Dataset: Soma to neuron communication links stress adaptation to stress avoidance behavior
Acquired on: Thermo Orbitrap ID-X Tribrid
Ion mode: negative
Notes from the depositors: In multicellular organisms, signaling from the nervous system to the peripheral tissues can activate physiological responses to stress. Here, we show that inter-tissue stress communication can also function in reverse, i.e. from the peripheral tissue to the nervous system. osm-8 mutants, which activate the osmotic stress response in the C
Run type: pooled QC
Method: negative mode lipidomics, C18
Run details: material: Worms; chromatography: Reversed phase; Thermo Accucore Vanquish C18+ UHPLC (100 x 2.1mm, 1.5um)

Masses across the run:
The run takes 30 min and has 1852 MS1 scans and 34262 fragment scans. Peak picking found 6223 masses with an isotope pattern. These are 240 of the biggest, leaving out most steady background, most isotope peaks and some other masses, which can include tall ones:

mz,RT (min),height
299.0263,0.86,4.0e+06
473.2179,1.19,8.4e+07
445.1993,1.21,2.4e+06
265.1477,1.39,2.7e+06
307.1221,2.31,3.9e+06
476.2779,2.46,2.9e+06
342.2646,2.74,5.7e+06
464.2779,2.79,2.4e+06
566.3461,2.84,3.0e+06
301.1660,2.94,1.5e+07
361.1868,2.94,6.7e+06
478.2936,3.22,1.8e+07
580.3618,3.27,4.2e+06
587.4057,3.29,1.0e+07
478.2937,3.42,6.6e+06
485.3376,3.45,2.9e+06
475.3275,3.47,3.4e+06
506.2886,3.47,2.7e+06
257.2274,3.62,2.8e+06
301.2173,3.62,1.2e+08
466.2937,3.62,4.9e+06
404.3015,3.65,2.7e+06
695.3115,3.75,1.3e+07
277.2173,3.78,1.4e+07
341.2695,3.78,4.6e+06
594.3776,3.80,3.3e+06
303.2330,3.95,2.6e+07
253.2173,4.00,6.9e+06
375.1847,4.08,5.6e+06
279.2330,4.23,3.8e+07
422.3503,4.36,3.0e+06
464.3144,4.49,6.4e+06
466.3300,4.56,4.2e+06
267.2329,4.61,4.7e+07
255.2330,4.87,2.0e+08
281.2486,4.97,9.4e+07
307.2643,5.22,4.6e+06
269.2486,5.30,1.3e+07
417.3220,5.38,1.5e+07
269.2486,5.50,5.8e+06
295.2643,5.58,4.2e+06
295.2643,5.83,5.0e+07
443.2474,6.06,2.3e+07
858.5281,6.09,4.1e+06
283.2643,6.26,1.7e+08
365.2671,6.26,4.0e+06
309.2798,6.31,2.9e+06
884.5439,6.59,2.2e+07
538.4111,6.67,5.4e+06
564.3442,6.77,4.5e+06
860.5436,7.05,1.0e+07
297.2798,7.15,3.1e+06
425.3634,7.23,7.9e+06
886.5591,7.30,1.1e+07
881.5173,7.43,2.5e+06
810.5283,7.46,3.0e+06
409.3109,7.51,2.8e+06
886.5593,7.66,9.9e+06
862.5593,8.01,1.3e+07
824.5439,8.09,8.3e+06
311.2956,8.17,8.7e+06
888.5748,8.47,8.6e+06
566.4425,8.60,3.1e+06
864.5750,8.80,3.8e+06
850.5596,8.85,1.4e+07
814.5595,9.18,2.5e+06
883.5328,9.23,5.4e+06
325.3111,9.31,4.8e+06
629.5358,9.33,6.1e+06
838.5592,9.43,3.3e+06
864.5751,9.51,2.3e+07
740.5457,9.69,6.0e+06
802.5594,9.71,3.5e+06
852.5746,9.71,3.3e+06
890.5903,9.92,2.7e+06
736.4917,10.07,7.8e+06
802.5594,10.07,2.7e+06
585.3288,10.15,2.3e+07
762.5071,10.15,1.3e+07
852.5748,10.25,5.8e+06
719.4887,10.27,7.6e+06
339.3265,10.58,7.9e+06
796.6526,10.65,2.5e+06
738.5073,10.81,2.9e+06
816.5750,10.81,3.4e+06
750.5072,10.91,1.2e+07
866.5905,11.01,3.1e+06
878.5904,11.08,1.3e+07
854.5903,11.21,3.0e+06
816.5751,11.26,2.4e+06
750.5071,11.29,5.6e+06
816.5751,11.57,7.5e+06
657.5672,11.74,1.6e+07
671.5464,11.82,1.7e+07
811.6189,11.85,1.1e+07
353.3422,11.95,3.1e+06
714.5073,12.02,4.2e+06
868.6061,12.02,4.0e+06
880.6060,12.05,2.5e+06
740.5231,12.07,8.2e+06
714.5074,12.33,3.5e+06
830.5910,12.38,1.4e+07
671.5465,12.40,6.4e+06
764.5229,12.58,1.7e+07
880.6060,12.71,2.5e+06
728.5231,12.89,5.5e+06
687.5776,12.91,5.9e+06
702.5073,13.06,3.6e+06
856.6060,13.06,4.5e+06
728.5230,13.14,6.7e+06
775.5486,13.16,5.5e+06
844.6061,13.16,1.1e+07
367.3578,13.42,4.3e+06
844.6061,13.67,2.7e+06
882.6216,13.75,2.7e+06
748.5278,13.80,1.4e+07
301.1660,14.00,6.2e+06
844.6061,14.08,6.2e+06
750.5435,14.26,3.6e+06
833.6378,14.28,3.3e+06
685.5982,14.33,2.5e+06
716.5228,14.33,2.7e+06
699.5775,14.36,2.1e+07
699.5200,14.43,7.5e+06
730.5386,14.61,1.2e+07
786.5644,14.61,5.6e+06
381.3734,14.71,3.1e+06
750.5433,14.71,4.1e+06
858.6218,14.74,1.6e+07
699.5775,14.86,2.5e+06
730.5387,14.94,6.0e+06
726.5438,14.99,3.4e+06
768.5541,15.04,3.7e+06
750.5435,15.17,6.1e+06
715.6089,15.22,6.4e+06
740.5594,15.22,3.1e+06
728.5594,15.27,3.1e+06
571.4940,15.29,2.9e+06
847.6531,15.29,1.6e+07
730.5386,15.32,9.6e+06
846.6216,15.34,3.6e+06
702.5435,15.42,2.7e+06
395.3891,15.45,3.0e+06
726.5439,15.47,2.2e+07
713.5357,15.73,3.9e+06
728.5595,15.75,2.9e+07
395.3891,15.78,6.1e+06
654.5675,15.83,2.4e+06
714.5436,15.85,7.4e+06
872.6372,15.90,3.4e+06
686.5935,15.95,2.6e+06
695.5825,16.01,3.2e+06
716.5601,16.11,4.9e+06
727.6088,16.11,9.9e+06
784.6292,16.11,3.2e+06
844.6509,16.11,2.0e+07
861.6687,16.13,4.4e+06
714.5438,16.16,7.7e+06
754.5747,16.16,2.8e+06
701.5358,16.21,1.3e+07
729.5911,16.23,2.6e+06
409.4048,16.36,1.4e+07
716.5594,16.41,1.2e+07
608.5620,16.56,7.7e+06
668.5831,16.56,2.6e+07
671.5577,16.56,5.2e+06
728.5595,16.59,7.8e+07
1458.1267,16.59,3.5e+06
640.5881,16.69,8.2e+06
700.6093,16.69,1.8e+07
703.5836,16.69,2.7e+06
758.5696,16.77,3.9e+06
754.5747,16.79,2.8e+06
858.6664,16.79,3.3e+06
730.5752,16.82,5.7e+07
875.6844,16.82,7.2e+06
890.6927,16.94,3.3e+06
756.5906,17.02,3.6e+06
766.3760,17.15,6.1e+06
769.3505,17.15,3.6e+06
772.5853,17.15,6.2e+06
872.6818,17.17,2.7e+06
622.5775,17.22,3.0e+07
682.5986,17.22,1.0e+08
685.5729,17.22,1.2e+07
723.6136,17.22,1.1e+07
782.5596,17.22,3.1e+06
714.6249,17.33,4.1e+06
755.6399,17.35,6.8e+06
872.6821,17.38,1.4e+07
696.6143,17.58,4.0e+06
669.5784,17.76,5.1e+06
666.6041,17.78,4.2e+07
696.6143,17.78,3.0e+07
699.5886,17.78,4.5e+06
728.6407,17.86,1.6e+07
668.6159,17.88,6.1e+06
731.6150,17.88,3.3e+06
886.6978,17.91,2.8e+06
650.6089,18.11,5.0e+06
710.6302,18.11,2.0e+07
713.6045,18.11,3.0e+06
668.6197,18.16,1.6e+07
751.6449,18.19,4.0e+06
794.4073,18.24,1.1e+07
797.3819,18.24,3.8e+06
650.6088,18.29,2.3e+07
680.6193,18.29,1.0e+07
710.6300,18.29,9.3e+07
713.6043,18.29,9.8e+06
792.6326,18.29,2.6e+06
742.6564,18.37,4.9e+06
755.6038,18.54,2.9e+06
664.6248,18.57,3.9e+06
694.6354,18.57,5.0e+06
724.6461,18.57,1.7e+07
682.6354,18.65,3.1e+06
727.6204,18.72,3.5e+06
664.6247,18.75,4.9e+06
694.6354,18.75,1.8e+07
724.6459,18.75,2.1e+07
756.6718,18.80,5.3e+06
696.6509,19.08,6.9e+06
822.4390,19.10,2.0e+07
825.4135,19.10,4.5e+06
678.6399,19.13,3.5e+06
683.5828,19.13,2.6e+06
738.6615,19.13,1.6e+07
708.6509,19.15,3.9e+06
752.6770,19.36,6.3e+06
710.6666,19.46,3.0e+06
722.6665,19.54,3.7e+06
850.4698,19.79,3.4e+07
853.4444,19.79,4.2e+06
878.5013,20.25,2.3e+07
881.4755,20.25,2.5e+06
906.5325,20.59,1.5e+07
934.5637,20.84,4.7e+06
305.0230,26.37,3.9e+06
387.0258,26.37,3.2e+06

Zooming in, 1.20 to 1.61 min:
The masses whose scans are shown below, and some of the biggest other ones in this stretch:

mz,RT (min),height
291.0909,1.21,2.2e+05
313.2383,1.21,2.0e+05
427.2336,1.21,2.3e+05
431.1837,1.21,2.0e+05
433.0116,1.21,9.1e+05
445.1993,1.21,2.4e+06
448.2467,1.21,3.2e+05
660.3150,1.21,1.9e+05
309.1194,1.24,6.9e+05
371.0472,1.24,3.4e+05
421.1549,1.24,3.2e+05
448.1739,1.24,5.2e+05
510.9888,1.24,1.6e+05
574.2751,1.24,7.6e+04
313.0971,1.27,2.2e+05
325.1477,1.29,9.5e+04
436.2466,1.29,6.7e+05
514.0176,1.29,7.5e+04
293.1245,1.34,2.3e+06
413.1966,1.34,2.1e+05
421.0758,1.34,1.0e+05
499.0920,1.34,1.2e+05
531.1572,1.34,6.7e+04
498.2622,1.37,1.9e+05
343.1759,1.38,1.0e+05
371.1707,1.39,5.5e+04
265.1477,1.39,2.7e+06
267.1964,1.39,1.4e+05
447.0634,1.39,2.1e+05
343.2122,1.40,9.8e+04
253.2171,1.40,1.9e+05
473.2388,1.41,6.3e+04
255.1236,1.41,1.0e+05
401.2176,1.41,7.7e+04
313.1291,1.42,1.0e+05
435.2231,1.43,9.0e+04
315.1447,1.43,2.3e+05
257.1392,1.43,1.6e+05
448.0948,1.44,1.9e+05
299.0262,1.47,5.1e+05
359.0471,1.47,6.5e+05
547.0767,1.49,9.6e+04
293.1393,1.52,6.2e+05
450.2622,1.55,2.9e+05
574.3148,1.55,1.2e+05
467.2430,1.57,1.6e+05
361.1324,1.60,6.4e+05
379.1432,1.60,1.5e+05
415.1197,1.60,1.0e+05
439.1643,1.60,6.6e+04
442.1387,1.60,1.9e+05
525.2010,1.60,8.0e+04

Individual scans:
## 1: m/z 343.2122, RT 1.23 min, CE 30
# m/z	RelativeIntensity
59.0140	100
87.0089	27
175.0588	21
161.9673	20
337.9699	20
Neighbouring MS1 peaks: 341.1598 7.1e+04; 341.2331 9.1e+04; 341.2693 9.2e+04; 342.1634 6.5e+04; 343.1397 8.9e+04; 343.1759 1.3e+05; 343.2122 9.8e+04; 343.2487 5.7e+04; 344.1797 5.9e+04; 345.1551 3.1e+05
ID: Ion formula C18H31O6-; adduct and structure open.
Peaks:
  87.0089 C3H3O3-
  59.0140 C2H3O2-

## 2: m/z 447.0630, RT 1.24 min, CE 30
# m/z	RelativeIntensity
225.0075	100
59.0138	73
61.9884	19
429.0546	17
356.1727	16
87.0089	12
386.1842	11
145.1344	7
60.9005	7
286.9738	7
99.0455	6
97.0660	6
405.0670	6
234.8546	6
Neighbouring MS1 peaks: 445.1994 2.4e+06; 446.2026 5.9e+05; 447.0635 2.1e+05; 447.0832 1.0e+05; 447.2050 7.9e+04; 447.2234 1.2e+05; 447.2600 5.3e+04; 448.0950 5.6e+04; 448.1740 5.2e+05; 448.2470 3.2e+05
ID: Ranked ion formulas (unconfirmed): C17H20ClN2O8S-, score 0.17. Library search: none. The spectrum may be mixed.

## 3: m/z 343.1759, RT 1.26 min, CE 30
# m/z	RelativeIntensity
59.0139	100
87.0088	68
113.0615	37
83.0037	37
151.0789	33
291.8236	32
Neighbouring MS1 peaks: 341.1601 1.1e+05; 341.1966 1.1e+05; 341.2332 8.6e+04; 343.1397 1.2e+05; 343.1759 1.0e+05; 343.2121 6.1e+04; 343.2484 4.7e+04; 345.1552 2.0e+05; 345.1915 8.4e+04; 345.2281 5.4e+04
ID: Ion formula C17H27O7-; adduct and structure open.
Peaks:
  113.0615 C6H9O2-
  87.0088 C3H3O3-
  59.0139 C2H3O2-

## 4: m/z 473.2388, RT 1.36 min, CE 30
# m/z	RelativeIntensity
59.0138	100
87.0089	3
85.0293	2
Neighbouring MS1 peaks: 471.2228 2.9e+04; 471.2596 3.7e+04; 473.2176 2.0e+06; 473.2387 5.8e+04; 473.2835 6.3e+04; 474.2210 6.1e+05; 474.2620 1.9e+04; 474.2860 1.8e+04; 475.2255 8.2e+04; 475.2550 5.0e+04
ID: Ion formula C23H37O10-; adduct and structure open. This ion alone may not settle the call.
Peaks:
  59.0138 C2H3O2-

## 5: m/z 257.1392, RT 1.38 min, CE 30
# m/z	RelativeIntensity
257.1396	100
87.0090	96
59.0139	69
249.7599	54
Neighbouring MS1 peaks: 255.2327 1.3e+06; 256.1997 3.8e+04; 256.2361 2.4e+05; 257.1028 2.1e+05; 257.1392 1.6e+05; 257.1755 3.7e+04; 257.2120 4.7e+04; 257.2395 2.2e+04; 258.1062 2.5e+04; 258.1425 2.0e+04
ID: Ion formula C13H21O5-; adduct and structure open.
Peaks:
  257.1396 precursor
  87.0090 C3H3O3-
  59.0139 C2H3O2-

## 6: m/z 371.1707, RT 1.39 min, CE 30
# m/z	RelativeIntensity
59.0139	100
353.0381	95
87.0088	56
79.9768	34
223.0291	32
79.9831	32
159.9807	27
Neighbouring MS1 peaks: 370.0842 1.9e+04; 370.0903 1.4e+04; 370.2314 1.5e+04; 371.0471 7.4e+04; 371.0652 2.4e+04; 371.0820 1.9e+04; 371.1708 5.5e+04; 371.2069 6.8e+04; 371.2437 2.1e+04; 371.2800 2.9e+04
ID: Ion formula probably C18H27O8-. This scan alone may not settle the call. Much of the strong signal is not assigned to this ion. The spectrum may be mixed.

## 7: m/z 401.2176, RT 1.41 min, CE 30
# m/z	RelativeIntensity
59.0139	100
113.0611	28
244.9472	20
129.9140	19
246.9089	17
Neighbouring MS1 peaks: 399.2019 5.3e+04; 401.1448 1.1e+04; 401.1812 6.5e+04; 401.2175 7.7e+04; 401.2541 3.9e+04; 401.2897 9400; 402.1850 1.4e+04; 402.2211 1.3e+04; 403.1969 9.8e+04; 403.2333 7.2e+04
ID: Ion formula C20H33O8-; adduct and structure open.
Peaks:
  113.0611 C6H9O2-
  59.0139 C2H3O2-

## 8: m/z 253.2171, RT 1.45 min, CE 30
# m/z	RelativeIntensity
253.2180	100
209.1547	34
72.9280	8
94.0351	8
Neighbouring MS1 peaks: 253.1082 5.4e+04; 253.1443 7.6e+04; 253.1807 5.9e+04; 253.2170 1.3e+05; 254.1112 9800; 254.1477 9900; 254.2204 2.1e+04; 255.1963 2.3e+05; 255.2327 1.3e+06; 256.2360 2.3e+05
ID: Ion formula C16H29O2-; adduct and structure open. Possibly formed in the source.
Peaks:
  253.2180 precursor
  209.1547 C13H21O2- (loss of C3H8)

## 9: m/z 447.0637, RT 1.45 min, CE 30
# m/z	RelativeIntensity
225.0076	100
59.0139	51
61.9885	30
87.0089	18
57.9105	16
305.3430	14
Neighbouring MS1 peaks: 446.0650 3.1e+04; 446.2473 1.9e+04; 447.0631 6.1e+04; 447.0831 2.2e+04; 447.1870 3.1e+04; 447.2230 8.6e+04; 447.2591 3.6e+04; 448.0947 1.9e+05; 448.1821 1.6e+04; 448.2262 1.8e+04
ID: Formula: undetermined. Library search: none. The spectrum may be mixed.

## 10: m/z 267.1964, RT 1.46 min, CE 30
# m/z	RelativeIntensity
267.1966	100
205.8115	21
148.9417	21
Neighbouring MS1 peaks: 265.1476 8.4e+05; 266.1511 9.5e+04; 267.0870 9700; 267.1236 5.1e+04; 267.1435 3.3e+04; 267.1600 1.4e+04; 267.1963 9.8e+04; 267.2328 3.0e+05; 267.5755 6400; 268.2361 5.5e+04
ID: Ion formula probably C16H27O3-. This ion alone may not settle the call. The spectrum may be mixed.

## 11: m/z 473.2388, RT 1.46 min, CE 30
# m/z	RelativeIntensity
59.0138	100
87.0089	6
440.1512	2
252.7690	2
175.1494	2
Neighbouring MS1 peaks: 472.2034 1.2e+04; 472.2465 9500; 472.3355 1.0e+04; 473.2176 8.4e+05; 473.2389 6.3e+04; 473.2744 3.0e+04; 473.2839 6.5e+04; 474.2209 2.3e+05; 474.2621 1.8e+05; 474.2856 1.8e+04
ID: Ion formula probably C23H37O10-. This ion alone may not settle the call. The spectrum may be mixed.
Peaks:
  87.0089 C3H3O3-
  59.0138 C2H3O2-

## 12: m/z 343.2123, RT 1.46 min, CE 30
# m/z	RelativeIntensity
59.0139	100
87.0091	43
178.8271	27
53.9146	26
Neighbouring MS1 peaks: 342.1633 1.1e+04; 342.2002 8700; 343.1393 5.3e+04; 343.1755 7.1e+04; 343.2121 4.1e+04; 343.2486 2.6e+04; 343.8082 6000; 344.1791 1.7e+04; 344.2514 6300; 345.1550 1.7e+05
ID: Ion formula C18H31O6-; adduct and structure open.
Peaks:
  87.0091 C3H3O3-
  59.0139 C2H3O2-

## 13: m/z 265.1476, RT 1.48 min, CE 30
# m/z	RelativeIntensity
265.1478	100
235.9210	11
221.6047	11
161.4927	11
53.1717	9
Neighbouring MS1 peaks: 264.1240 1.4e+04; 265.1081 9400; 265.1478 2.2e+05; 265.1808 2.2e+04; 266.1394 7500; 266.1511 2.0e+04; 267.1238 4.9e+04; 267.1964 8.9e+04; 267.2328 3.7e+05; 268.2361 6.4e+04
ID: Ion formula C12H25O4S-; adduct and structure open. This scan alone may not settle the call.

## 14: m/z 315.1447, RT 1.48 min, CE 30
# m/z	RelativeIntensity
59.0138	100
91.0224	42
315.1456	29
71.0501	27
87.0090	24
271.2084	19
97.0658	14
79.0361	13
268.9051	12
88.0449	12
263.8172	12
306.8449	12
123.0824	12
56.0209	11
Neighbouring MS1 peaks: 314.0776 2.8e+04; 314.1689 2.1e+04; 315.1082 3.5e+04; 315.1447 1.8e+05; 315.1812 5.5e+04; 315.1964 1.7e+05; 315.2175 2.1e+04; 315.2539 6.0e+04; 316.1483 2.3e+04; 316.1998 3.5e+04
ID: Ion formula probably C15H23O7-. This scan alone may not settle the call. The spectrum may be mixed.
Peaks:
  315.1456 precursor
  123.0824 C8H11O-
  97.0658 C6H9O-
  87.0090 C3H3O3-
  71.0501 C4H7O-
  59.0138 C2H3O2-

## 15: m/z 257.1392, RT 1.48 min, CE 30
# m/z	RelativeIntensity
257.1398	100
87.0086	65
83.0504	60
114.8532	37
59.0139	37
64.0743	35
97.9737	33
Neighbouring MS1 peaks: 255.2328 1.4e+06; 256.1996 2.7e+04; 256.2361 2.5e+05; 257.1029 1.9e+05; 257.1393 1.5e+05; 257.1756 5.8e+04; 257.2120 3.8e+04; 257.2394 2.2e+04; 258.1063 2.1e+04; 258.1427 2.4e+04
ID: Ion formula probably C13H21O5-. The spectrum may be mixed.
Peaks:
  257.1398 precursor
  87.0086 C3H3O3-
  83.0504 C5H7O-
  59.0139 C2H3O2-

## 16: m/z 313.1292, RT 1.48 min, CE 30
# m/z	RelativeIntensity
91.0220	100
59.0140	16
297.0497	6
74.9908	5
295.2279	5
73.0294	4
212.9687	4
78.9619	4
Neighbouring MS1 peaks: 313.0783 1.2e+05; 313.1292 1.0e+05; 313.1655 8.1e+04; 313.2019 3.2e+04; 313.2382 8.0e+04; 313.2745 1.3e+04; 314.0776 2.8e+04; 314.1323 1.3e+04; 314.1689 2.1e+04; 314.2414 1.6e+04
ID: Ion formula probably C15H21O7-. This ion alone may not settle the call. Much of the strong signal is not assigned to this ion. The spectrum may be mixed.

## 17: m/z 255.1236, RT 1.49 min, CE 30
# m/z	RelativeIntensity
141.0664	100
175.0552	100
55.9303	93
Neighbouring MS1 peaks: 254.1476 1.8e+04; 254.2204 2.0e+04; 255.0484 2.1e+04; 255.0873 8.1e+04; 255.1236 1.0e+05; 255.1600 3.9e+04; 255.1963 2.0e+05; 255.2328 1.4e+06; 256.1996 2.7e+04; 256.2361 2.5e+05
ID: Ion formula probably C13H19O5-. The spectrum may be mixed.

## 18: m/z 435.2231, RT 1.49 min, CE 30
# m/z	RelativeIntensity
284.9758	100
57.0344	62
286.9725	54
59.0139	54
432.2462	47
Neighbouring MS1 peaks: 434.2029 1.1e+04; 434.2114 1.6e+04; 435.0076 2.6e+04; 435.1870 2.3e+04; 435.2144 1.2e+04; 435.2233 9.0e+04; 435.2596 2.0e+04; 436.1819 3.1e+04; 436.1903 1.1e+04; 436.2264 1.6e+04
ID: Ion formula probably C20H35O10-. This scan alone may not settle the call. Much of the strong signal is not assigned to this ion. The spectrum may be mixed.

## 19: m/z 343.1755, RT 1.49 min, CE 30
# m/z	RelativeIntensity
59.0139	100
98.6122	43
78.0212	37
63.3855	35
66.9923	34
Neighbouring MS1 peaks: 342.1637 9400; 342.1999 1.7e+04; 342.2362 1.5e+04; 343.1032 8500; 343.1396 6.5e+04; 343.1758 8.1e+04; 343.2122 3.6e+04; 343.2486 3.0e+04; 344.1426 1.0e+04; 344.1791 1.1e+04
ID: Ion formula probably C17H27O7-. Much of the strong signal is not assigned to this ion. The spectrum may be mixed.

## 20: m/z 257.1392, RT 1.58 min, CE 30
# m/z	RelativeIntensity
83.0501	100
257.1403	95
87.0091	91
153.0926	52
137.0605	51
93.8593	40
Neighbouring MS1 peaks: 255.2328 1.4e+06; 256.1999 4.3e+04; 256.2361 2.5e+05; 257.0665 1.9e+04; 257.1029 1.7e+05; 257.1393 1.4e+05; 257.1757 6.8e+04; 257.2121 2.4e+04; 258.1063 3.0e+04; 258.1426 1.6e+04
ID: Ion formula C13H21O5-; adduct and structure open.
Peaks:
  257.1403 precursor
  153.0926 C9H13O2-
  137.0605 C8H9O2-
  87.0091 C3H3O3-
  83.0501 C5H7O-

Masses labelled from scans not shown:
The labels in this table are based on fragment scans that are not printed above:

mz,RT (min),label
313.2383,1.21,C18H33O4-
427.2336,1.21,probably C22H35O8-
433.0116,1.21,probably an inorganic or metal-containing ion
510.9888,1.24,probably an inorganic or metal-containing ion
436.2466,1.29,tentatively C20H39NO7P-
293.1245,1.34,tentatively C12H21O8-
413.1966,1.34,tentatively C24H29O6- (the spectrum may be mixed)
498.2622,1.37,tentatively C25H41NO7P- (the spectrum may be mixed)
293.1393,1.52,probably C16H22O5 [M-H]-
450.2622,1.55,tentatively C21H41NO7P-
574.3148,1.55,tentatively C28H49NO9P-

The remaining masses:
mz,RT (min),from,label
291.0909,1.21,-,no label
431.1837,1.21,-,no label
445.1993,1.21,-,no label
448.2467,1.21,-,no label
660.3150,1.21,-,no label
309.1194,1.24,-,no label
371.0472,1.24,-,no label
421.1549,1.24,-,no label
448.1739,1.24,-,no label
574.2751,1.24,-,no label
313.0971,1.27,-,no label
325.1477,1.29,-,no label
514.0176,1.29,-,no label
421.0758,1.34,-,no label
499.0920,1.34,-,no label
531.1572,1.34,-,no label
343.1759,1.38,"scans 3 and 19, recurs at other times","C17H27O7- (perhaps background, or a peak's tail)"
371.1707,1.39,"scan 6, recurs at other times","tentatively C18H27O8- (the spectrum may be mixed) (perhaps background, or a peak's tail)"
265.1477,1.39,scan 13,probably C12H25O4S-
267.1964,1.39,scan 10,tentatively C16H27O3- (the spectrum may be mixed)
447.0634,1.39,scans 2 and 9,no label
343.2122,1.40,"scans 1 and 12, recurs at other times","C18H31O6- (perhaps background, or a peak's tail)"
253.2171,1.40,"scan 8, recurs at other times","C16H29O2- (perhaps background, or a peak's tail)"
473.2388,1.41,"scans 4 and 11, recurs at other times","probably C23H37O10- (perhaps background, or a peak's tail)"
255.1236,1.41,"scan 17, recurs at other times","tentatively C13H19O5- (the spectrum may be mixed) (perhaps background, or a peak's tail)"
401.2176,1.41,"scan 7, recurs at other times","C20H33O8- (perhaps background, or a peak's tail)"
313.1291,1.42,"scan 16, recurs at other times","tentatively C15H21O7- (the spectrum may be mixed) (perhaps background, or a peak's tail)"
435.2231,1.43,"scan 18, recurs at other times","tentatively C20H35O10- (the spectrum may be mixed) (perhaps background, or a peak's tail)"
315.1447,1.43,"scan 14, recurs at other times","tentatively C15H23O7- (the spectrum may be mixed) (perhaps background, or a peak's tail)"
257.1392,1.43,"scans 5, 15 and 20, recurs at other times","C13H21O5- (perhaps background, or a peak's tail)"
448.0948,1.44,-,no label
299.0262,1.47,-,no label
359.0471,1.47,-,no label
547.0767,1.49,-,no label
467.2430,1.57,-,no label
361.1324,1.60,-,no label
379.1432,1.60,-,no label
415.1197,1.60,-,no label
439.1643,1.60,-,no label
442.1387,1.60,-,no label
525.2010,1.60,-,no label